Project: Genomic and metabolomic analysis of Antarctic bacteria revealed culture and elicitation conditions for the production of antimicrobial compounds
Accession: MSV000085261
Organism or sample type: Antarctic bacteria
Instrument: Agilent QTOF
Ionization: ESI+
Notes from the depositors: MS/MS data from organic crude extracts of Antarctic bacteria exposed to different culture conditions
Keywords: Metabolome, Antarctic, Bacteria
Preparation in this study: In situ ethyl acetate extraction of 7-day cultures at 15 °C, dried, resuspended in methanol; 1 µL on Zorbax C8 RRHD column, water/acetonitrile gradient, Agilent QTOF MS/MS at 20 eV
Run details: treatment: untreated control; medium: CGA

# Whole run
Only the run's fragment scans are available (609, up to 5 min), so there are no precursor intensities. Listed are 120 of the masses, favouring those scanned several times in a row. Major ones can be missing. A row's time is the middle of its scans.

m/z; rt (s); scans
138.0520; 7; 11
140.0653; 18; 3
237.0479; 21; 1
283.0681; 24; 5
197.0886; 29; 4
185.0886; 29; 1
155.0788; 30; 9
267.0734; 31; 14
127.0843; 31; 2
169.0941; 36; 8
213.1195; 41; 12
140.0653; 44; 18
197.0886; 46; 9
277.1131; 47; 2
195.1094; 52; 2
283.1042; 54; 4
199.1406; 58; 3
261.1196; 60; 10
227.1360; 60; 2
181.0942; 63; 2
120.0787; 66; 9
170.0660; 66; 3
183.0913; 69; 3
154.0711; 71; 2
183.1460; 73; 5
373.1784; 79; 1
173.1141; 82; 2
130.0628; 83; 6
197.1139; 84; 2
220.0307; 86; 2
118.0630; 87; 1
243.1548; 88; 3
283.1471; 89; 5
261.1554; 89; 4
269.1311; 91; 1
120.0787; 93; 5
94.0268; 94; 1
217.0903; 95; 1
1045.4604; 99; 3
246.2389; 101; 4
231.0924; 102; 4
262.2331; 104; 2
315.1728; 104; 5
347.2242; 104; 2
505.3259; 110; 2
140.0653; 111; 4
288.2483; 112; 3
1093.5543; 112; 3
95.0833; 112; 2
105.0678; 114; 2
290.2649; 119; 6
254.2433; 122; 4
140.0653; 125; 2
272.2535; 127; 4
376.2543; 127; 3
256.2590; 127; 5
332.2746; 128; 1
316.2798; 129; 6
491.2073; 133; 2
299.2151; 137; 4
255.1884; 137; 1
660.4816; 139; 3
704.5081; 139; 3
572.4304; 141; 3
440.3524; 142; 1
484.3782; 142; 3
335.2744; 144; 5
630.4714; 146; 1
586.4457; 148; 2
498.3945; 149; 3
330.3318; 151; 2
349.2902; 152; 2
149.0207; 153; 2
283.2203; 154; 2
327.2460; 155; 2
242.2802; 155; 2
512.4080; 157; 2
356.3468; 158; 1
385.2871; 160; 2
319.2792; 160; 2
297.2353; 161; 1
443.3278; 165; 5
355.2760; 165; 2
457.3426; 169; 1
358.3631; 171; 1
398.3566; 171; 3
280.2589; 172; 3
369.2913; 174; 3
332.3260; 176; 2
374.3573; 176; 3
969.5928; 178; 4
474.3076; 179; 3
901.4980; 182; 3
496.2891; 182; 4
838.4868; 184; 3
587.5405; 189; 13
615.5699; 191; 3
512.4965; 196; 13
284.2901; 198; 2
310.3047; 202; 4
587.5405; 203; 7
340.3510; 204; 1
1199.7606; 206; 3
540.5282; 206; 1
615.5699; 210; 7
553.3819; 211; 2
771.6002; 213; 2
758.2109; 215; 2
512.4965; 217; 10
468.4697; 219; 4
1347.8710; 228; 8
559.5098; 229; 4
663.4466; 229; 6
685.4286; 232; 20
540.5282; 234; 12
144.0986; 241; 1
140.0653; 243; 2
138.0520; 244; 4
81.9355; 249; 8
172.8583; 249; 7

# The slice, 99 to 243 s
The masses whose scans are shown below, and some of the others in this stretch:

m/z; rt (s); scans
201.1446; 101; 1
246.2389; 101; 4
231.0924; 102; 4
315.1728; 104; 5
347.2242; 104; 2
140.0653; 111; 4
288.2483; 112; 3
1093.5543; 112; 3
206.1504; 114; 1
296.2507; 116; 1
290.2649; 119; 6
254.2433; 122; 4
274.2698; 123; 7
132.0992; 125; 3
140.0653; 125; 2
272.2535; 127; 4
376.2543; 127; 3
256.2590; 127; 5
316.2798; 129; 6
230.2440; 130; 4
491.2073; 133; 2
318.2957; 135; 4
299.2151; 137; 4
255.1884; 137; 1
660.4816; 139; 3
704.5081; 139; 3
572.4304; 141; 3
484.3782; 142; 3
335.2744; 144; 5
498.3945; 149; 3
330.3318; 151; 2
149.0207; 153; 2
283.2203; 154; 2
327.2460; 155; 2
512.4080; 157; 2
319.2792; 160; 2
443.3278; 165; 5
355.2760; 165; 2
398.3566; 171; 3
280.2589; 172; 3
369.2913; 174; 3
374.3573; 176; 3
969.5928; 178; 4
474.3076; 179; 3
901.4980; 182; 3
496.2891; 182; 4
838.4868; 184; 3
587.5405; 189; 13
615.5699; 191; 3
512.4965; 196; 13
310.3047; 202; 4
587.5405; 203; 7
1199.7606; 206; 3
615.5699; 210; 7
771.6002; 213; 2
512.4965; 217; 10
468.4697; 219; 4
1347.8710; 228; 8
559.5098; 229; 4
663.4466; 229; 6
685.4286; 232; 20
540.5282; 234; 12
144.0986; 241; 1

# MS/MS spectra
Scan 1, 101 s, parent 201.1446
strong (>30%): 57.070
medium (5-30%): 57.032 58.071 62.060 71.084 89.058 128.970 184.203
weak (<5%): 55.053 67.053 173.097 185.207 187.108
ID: No annotation.

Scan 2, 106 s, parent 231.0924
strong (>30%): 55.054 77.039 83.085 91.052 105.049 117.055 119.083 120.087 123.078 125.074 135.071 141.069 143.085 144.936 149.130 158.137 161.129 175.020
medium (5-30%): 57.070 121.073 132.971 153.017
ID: No annotation.

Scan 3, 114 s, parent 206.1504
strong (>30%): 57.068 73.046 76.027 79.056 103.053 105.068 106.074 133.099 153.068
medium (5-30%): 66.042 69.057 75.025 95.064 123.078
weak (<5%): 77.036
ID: Ion formula probably C11H21NNaO+. This ion alone may not settle the call. Estimated probability 0.67.
Peaks: 123.078 = C6H12NaO+ (loss of C5H9N); 79.056 = C6H7+

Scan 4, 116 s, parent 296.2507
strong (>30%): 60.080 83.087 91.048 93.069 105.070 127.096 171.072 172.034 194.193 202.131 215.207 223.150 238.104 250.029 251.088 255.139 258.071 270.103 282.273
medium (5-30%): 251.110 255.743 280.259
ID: Small ions: 83.087 C6H11+, 60.080 C3H10N+.

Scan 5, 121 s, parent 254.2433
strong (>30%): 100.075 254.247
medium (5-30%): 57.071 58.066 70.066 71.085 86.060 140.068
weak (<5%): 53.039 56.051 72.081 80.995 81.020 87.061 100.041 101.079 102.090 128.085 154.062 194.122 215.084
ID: No annotation.

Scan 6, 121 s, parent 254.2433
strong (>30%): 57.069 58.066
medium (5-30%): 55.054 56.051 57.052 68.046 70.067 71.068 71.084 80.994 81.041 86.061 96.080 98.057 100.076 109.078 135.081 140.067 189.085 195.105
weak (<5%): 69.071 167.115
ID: No confident match or formula.

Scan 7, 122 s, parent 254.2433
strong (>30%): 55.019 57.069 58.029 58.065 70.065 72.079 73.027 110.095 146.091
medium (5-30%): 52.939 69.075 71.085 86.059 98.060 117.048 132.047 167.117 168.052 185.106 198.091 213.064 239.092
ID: Unassigned.

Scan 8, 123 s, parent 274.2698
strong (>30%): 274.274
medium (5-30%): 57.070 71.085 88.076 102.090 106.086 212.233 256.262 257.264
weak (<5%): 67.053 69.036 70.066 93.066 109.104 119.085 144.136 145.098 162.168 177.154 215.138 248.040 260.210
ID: Small ions: 71.085 C5H11+, 70.066 C4H8N+, 57.070 C4H9+.

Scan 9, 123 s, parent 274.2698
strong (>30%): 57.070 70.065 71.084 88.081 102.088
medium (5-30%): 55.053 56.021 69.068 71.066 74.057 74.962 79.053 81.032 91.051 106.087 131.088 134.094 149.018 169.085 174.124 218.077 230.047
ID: Small ions: 71.084 C5H11+, 70.065 C4H8N+, 69.068 C5H9+, 57.070 C4H9+, 55.053 C4H7+. Possible markers: 70.065 (proline immonium).

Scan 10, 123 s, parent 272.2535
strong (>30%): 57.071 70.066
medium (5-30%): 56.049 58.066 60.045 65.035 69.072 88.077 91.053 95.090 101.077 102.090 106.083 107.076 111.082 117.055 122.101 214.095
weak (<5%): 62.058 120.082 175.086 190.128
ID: Small ions: 70.066 C4H8N+, 60.045 C2H6NO+, 58.066 C3H8N+, 57.071 C4H9+, 56.049 C3H6N+. Possible markers: 70.066 (proline immonium).

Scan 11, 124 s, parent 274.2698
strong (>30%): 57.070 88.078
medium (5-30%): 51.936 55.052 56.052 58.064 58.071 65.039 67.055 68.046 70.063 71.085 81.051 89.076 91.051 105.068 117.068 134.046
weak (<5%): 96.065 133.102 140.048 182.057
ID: Small ions: 71.085 C5H11+, 70.063 C4H8N+, 67.055 C5H7+, 65.039 C5H5+, 58.064 C3H8N+, 57.070 C4H9+. Possible markers: 70.063 (proline immonium).

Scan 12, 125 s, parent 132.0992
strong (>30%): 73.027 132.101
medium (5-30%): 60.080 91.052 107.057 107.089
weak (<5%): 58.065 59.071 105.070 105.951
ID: Precursor loses C3H9N to 73.027. Small ions: 73.027 C3H5O2+, 60.080 C3H10N+, 58.065 C3H8N+.

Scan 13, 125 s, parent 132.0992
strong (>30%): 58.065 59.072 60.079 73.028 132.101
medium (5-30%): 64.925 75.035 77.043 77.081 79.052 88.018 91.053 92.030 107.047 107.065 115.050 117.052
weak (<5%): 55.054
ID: Small ions: 73.028 C3H5O2+, 60.079 C3H10N+, 58.065 C3H8N+.

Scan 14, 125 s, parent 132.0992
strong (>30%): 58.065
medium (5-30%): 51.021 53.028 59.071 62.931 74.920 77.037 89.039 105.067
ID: Small ions: 58.065 C3H8N+.

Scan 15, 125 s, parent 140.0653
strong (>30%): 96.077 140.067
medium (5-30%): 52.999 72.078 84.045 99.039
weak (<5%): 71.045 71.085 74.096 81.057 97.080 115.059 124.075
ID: Ion formula probably C5H11NNaO2+. Estimated probability 0.72.
Peaks: 140.067 = C5H11NNaO2+ (precursor); 96.077 = C4H11NNa+ (loss of CO2); 84.045 = C4H6NO+; 71.085 = C5H11+ (loss of NNaO2); 52.999 = CH2NaO+ (loss of C4H9NO)

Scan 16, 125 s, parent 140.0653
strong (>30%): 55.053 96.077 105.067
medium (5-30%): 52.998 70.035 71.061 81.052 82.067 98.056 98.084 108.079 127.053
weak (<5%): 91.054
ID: Precursor loses CO2 to 96.077. Small ions: 71.061 C3H7N2+, 55.053 C4H7+.

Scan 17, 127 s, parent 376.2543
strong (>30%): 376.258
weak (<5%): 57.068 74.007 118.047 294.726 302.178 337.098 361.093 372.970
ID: Ion formula probably C21H34N3O3+. This scan alone may not settle the call.

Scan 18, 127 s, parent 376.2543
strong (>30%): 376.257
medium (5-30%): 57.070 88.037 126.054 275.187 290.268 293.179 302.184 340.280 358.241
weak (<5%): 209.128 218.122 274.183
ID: C21H34N3O3+; most likely C21H33N3O3 as [M+H]+. No structure assigned. This scan alone may not settle the call. Estimated probability 0.72.
Peaks: 376.257 = C21H34N3O3+ (precursor); 302.184 = C17H24N3O2+ (loss of C4H10O); 209.128 = C11H17N2O2+; 126.054 = C6H8NO2+; 57.070 = C4H9+
Possible structures for C21H33N3O3 [M+H]+ (probability): CC(C)(C)C(=O)Nc1cc(NC(=O)C(C)(C)C)cc(NC(=O)C(C)(C)C)c1, p=0.19; something else, p=0.81

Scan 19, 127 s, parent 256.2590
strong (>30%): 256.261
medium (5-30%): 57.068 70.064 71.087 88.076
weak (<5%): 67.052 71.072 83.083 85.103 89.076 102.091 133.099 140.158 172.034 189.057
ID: Unassigned.

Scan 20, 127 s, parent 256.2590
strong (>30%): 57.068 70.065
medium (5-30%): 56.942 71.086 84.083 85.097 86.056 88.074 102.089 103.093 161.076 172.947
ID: No confident match or formula.

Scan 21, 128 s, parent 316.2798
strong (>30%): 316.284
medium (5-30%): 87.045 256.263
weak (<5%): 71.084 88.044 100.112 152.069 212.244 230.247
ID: Ion formula probably C18H38NO3+. Estimated probability 0.74.
Peaks: 316.284 = C18H38NO3+ (precursor); 256.263 = C16H34NO+ (loss of C2H4O2); 230.247 = C14H32NO+ (loss of C4H6O2); 100.112 = C6H14N+; 87.045 = C4H7O2+; 71.084 = C5H11+

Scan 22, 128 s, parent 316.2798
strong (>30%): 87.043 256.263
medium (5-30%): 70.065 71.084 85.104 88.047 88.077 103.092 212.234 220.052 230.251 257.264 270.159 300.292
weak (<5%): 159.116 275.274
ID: Small ions: 87.043 C4H7O2+, 70.065 C4H8N+. Possible markers: 70.065 (proline immonium).

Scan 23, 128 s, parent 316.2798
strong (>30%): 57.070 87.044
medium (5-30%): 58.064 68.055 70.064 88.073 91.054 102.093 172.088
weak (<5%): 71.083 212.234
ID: Ion formula probably C18H38NO3+. This scan alone may not settle the call. Estimated probability 0.90.
Peaks: 91.054 = C7H7+; 87.044 = C4H7O2+; 70.064 = C4H8N+; 58.064 = C3H8N+; 57.070 = C4H9+

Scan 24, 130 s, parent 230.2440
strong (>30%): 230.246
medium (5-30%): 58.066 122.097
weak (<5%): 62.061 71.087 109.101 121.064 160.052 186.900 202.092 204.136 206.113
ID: Unassigned.

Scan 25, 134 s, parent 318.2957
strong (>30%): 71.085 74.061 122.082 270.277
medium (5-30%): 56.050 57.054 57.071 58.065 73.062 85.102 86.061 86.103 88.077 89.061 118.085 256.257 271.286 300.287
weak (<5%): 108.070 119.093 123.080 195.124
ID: Tentatively N,N-bis(2-hydroxyethyl)tetradecan-1-amine oxide, CCCCCCCCCCCCCC[N+]([O-])(CCO)CCO or a related isomer (C18H39NO3, [M+H]+). Estimated probability 0.66.
Peaks: 300.287 = C18H38NO2+ (loss of H2O); 270.277 = C17H36NO+ (loss of CH4O2); 122.082 = C4H12NO3+; 118.085 = C5H12NO2+; 88.077 = C4H10NO+; 86.061 = C4H8NO+; 85.102 = C6H13+; 74.061 = C3H8NO+; 71.085 = C5H11+; 58.065 = C3H8N+; 57.071 = C4H9+; 56.050 = C3H6N+

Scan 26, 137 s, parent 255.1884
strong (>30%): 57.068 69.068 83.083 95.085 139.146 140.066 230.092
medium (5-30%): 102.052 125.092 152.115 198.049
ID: Small ions: 69.068 C5H9+, 57.068 C4H9+.

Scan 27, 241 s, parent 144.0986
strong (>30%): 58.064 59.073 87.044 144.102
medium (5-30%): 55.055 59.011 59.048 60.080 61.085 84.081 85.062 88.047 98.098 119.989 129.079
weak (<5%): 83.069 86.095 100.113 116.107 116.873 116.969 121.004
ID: Small ions: 60.080 C3H10N+, 59.011 C2H3O2+.

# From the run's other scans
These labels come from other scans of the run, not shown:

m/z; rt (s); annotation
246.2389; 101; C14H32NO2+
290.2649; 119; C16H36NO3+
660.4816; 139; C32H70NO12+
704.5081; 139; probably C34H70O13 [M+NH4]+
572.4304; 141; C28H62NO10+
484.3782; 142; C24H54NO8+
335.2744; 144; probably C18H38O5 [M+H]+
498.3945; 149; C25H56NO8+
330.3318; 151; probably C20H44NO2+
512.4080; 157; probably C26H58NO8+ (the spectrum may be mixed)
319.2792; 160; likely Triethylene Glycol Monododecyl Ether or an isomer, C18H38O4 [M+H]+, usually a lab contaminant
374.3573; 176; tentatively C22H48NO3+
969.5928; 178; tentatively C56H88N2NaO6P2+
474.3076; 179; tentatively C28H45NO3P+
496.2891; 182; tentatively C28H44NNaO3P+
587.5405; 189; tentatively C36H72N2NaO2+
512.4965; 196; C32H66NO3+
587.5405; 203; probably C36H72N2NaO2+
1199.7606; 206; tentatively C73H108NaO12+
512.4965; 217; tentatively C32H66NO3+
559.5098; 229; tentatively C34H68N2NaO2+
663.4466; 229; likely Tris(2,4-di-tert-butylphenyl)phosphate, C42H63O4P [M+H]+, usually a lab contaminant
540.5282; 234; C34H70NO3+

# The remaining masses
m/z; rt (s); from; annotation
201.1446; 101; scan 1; unassigned
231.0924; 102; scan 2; unassigned
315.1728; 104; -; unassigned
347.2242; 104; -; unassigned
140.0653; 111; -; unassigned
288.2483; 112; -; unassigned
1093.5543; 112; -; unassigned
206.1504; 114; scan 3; tentatively C11H21NNaO+
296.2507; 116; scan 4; unassigned
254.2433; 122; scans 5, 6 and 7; unassigned
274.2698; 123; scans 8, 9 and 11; unassigned
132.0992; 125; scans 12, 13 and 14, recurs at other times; unassigned (perhaps background, or a peak's tail)
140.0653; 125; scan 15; tentatively C5H11NNaO2+
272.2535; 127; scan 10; unassigned
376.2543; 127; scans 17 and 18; probably C21H33N3O3 [M+H]+
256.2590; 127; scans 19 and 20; unassigned
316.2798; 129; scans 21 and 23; tentatively C18H38NO3+
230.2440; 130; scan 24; unassigned
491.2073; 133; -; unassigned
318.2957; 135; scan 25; tentatively N,N-bis(2-hydroxyethyl)tetradecan-1-amine oxide or an isomer, C18H39NO3 [M+H]+, usually a lab contaminant
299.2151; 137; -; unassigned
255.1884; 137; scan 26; unassigned
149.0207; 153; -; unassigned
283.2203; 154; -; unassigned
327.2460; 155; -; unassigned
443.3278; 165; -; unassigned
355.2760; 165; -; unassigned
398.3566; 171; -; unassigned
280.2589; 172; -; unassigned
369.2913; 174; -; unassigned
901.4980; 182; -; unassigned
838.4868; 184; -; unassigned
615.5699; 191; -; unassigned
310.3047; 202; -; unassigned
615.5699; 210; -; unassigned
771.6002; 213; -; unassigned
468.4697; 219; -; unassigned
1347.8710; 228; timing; probably [2M+Na]+ of the molecule that gives 663.4466 (likely Tris(2,4-di-tert-butylphenyl)phosphate), usually a lab contaminant
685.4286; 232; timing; probably [M+Na]+ of the molecule that gives 663.4466 (likely Tris(2,4-di-tert-butylphenyl)phosphate), usually a lab contaminant
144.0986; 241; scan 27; unassigned

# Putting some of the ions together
- At 229 s, 3 masses probably come from one molecule, likely Tris(2,4-di-tert-butylphenyl)phosphate (C42H63O4P), usually a lab contaminant: 663.4466 [M+H]+, 685.4286 [M+Na]+ and 1347.8710 [2M+Na]+.